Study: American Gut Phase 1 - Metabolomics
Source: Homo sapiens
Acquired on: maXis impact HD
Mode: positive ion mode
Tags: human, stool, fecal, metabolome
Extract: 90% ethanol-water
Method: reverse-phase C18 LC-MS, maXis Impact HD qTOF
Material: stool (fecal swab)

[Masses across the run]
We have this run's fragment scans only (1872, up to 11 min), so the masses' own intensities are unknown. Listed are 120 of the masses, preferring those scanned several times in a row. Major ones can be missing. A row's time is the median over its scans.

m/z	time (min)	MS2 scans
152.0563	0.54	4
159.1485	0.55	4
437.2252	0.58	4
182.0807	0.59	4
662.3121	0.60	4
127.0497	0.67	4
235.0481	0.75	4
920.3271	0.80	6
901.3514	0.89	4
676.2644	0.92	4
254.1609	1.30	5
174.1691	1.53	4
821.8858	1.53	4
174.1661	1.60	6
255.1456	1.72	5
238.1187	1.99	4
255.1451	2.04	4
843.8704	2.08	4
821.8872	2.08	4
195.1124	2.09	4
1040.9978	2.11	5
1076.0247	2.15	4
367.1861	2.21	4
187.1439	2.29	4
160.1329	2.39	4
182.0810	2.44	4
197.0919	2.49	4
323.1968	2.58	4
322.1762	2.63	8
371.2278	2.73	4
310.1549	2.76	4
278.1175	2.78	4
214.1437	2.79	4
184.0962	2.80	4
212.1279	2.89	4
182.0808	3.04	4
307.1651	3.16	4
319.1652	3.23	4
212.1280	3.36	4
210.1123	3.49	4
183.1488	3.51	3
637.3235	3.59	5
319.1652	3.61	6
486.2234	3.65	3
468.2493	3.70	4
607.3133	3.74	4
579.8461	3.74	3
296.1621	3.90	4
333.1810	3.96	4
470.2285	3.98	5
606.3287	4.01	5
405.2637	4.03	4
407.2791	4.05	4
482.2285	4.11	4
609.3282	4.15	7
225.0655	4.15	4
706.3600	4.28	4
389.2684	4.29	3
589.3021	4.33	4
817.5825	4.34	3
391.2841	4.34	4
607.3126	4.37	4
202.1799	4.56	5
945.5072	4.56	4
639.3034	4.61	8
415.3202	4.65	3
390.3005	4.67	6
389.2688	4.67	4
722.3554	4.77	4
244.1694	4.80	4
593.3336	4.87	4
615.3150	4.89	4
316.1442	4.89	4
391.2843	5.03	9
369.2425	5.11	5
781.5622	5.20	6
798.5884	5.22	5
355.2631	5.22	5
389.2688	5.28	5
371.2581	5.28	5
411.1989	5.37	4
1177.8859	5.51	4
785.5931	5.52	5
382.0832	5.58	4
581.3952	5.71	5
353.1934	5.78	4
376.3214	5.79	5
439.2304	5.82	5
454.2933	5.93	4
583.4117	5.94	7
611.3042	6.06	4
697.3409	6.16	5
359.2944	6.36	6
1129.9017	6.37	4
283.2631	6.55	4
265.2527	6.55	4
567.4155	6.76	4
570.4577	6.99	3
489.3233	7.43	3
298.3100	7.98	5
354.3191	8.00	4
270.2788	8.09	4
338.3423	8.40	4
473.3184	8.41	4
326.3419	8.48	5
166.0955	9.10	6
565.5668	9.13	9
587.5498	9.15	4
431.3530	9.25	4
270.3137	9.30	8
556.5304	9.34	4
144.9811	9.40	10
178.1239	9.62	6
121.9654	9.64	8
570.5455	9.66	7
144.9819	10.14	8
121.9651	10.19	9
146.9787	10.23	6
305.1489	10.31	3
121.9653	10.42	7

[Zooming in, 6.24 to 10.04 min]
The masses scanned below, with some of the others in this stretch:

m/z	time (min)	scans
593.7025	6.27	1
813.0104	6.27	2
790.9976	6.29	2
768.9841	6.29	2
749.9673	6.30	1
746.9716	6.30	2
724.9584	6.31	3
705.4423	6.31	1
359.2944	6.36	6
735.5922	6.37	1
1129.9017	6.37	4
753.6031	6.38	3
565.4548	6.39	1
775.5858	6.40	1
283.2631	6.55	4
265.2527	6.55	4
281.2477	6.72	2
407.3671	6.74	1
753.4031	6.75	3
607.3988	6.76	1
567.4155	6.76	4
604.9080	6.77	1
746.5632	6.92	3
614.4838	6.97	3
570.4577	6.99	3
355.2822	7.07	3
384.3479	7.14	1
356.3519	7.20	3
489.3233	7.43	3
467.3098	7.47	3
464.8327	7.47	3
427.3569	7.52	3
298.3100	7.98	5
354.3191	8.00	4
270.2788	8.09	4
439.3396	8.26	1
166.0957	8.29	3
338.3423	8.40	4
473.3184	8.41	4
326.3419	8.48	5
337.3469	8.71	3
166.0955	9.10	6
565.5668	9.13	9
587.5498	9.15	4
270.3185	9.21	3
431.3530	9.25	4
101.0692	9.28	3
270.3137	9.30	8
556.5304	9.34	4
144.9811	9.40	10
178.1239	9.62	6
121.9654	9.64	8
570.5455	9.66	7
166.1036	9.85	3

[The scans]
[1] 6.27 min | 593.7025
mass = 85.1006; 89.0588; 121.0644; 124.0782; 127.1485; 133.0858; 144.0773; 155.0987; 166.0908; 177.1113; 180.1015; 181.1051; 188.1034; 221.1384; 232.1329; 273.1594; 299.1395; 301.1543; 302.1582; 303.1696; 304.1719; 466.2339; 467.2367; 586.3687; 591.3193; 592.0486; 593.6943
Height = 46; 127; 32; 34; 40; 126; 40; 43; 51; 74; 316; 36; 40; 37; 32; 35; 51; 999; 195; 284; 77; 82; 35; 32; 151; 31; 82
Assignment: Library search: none. No formula scored well. By mass alone: 133.0858 C6H13O3+, 89.0588 C4H9O2+.

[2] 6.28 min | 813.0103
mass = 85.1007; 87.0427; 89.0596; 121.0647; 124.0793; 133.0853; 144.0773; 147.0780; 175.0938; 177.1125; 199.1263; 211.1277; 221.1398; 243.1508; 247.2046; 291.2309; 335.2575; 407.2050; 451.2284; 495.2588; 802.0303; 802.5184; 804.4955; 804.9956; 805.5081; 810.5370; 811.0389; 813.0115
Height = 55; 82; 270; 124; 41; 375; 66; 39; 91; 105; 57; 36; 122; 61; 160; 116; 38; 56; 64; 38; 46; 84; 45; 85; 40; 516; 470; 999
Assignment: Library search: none. No formula scored well. By mass alone: 121.0647 C8H9O+, 89.0596 C4H9O2+, 85.1007 C6H13+.

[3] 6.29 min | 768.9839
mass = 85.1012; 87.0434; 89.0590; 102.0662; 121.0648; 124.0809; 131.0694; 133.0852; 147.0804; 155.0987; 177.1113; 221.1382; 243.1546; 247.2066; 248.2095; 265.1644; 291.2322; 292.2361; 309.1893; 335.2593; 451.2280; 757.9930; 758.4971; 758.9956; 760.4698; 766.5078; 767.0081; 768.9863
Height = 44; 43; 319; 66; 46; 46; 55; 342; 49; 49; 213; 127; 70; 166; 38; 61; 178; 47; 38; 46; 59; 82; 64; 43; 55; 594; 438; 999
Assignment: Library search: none. No formula scored well. By mass alone: 121.0648 C8H9O+, 89.0590 C4H9O2+, 87.0434 C4H7O2+, 85.1012 C6H13+.

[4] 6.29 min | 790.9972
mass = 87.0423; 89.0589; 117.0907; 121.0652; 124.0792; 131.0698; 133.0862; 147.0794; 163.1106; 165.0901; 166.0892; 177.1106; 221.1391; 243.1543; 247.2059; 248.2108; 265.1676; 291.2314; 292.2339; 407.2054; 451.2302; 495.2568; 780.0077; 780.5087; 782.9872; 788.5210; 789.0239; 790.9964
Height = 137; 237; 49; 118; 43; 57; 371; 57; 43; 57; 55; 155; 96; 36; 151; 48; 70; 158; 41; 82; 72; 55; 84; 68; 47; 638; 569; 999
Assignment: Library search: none. No formula scored well. By mass alone: 133.0862 C6H13O3+, 121.0652 C8H9O+, 117.0907 C6H13O2+, 89.0589 C4H9O2+.

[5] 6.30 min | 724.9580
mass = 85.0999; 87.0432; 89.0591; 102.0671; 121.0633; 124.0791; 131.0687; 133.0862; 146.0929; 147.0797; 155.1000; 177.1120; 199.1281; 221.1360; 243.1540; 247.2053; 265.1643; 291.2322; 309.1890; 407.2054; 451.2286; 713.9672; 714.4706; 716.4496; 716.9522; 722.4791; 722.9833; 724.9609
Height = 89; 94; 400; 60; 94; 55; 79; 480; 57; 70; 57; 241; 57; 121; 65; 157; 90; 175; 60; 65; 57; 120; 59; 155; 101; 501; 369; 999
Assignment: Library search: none. No formula scored well. By mass alone: 133.0862 C6H13O3+, 89.0591 C4H9O2+, 87.0432 C4H7O2+.

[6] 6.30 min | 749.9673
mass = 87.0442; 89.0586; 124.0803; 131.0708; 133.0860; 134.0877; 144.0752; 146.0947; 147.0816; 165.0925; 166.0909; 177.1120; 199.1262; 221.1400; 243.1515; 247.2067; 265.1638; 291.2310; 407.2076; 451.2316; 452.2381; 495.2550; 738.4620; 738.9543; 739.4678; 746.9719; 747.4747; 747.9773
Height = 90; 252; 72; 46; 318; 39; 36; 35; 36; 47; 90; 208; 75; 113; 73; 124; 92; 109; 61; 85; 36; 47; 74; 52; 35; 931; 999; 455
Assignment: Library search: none. No formula scored well. By mass alone: 133.0860 C6H13O3+, 87.0442 C4H7O2+.

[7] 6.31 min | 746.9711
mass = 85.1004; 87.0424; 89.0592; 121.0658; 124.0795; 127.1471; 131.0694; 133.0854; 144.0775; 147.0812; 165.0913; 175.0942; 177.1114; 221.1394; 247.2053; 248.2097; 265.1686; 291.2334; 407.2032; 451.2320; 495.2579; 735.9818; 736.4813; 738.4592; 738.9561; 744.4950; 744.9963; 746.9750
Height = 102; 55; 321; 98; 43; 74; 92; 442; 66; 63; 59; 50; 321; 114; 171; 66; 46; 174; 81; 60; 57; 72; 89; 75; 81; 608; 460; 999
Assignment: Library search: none. No formula scored well. By mass alone: 165.0913 C10H13O2+, 127.1471 C9H19+, 89.0592 C4H9O2+, 85.1004 C6H13+.

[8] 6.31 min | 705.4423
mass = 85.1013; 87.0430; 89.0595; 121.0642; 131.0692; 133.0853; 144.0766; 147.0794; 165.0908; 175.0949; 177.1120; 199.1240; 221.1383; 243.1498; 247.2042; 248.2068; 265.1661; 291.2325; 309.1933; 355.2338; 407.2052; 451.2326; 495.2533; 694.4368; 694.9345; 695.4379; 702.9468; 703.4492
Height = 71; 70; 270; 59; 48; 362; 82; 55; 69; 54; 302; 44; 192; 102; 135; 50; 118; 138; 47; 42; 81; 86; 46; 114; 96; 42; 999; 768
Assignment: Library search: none. No formula scored well. By mass alone: 89.0595 C4H9O2+, 85.1013 C6H13+.

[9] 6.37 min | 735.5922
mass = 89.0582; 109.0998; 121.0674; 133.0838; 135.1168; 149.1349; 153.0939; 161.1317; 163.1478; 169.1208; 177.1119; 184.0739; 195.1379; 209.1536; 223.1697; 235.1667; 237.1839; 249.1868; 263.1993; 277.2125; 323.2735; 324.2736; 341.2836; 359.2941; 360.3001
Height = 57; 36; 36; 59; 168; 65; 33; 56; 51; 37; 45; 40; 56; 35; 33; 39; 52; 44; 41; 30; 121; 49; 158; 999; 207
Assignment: Tentatively CC(CCC(=O)OC1CCC2(C)C(CCC3C2CCC2(C)C(C(C)CCC(=O)O)CCC32)C1)C1CCC2C3CCC4CC(O)CCC4(C)C3CCC12C or a related isomer (C48H78O5, [M+H]+). Estimated probability 0.51.
Peak assignments:
- 359.2941 C24H39O2+
- 341.2836 C24H37O+
- 323.2735 C24H35+
- 263.1993 C17H27O2+
- 237.1839 C15H25O2+
- 195.1379 C12H19O2+
- 163.1478 C12H19+
- 161.1317 C12H17+
- 135.1168 C10H15+
Chance of each structure for C48H78O5 [M+H]+:
- CC(CCC(=O)OC1CCC2(C)C(CCC3C2CCC2(C)C(C(C)CCC(=O)O)CCC32)C1)C1CCC2C3CCC4CC(O)CCC4(C)C3CCC12C 0.25
- CC(CCC(=O)OC(=O)CCC(C)C1CCC2C3CCC4CC(O)CCC4(C)C3CCC12C)C1CCC2C3CCC4CC(O)CCC4(C)C3CCC12C 0.04
- not listed 0.71

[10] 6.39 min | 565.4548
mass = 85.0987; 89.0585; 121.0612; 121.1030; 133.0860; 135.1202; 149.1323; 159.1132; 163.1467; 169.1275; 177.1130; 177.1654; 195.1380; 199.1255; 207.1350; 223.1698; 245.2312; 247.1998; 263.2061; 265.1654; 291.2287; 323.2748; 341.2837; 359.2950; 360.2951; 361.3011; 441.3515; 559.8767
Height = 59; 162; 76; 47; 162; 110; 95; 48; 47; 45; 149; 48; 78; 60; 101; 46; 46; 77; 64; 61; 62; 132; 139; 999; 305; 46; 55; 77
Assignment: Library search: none. No formula scored well. By mass alone: 149.1323 C11H17+, 133.0860 C6H13O3+.

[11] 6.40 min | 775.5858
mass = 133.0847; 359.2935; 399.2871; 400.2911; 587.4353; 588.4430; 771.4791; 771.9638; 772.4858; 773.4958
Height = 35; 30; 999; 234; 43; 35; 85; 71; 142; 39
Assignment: The ion is C48H80NaO6+. Estimated probability 1.00.

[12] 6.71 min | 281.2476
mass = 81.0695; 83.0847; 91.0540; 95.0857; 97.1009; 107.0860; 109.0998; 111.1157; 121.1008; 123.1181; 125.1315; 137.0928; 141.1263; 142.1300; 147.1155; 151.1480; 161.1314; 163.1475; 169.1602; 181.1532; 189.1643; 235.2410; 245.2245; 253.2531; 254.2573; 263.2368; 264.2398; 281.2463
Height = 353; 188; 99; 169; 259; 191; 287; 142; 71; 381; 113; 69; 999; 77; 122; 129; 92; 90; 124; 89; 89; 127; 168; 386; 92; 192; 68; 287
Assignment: The ion is C18H33O2+. Estimated probability 1.00.
Peak assignments:
- 281.2463 C18H33O2+ (precursor)
- 263.2368 C18H31O+ loss of H2O
- 253.2531 C17H33O+ loss of CO
- 245.2245 C18H29+ loss of 2 H2O
- 235.2410 C17H31+ loss of CH2O2
- 163.1475 C12H19+
- 151.1480 C11H19+
- 147.1155 C11H15+
- 141.1263 C9H17O+
- 125.1315 C9H17+
- 121.1008 C9H13+
- 111.1157 C8H15+
- 107.0860 C8H11+
- 97.1009 C7H13+
- 95.0857 C7H11+
- 91.0540 C7H7+
- 83.0847 C6H11+
- 81.0695 C6H9+

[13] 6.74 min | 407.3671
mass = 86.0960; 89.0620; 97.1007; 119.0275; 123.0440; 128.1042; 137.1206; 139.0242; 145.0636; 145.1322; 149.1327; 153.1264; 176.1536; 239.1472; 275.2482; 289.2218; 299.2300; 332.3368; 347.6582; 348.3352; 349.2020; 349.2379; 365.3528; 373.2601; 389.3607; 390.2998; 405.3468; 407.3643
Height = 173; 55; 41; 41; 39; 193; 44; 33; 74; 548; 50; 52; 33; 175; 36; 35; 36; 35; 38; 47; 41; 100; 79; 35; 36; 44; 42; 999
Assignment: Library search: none. No formula scored well. By mass alone: 149.1327 C11H17+, 123.0440 C7H7O2+, 97.1007 C7H13+, 86.0960 C5H12N+.

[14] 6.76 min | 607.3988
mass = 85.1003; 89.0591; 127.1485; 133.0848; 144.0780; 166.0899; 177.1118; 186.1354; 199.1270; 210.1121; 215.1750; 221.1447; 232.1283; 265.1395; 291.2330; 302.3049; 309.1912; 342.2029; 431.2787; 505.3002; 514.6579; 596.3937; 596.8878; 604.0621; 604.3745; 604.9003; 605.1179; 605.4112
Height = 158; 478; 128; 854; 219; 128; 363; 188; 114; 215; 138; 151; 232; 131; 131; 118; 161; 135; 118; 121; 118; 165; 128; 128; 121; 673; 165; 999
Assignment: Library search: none. No formula scored well. By mass alone: 127.1485 C9H19+, 89.0591 C4H9O2+, 85.1003 C6H13+.

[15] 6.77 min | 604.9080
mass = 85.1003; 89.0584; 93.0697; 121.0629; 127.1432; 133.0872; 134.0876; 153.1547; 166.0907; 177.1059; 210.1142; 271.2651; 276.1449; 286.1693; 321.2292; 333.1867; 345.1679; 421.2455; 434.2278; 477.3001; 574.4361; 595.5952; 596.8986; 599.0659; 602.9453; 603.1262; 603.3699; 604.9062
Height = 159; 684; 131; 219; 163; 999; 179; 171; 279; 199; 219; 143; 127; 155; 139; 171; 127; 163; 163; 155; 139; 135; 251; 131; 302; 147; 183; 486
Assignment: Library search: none. No formula scored well. By mass alone: 93.0697 C7H9+, 85.1003 C6H13+.

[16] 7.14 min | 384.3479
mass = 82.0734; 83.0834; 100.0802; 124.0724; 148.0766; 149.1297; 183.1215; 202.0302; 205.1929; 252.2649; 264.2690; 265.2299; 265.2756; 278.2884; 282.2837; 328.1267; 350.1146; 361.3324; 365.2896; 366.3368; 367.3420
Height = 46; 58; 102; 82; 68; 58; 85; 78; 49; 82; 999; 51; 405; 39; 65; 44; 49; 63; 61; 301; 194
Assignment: Ion formula probably C23H46NO3+. Another ion of the same compound would help confirm this. Estimated probability 0.67.
Peak assignments:
- 366.3368 C23H44NO2+ loss of H2O
- 264.2690 C18H34N+

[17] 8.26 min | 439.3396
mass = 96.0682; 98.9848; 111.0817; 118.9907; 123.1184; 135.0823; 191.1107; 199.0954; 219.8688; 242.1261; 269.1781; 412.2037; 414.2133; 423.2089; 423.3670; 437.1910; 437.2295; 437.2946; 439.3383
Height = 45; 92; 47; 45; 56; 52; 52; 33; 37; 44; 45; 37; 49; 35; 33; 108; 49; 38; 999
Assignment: The ion is C24H48NaO5+. Another ion of the same compound would help confirm this.

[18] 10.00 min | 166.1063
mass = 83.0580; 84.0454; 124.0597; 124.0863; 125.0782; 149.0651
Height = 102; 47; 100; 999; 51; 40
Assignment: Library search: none. No formula scored well. Mass differences fit C3H6 to 124.0597. By mass alone: 124.0863 C6H10N3+.

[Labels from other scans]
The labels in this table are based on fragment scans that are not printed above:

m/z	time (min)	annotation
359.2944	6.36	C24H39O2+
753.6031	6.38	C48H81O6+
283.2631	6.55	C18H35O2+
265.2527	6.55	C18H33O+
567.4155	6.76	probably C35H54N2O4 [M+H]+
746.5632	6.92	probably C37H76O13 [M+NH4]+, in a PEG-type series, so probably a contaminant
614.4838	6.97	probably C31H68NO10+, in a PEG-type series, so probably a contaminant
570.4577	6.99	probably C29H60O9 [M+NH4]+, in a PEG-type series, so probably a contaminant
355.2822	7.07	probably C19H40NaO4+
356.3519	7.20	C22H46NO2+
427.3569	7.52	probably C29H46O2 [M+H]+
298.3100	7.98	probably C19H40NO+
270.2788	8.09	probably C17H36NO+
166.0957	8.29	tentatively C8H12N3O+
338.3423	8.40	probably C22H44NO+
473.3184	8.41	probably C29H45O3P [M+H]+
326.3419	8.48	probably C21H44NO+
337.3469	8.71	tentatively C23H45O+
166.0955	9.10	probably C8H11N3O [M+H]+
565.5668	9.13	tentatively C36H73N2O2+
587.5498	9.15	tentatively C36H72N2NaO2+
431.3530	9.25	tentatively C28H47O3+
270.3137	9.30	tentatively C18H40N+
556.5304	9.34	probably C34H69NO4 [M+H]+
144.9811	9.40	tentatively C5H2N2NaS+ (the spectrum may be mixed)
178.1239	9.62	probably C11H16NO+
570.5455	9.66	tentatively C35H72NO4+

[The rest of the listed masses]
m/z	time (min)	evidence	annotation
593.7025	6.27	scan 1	unassigned
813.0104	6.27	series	likely a PEG-type polymer or detergent, one of a series 44.026 Da apart in neutral mass
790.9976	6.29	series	likely a PEG-type polymer or detergent, one of a series 44.026 Da apart in neutral mass
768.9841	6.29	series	likely a PEG-type polymer or detergent, one of a series 44.026 Da apart in neutral mass
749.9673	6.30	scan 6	unassigned
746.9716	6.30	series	likely a PEG-type polymer or detergent, one of a series 44.026 Da apart in neutral mass
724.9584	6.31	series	likely a PEG-type polymer or detergent, one of a series 44.026 Da apart in neutral mass
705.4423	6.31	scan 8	unassigned
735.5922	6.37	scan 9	tentatively CC(CCC(=O)OC1CCC2(C)C(CCC3C2CCC2(C)C(C(C)CCC(=O)O)CCC32)C1)C1CCC2C3CCC4CC(O)CCC4(C)C3CCC12C or an isomer, C48H78O5 [M+H]+
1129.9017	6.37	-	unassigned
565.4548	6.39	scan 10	unassigned
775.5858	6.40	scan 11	C48H80NaO6+
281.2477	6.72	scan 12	C18H33O2+
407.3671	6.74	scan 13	unassigned
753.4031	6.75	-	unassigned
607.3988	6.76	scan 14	unassigned
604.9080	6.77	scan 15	unassigned
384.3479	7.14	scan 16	tentatively C23H46NO3+
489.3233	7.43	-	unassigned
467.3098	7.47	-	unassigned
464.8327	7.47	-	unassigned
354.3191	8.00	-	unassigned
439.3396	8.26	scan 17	probably C24H48NaO5+
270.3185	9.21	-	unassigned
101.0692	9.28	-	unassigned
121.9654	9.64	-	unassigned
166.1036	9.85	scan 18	unassigned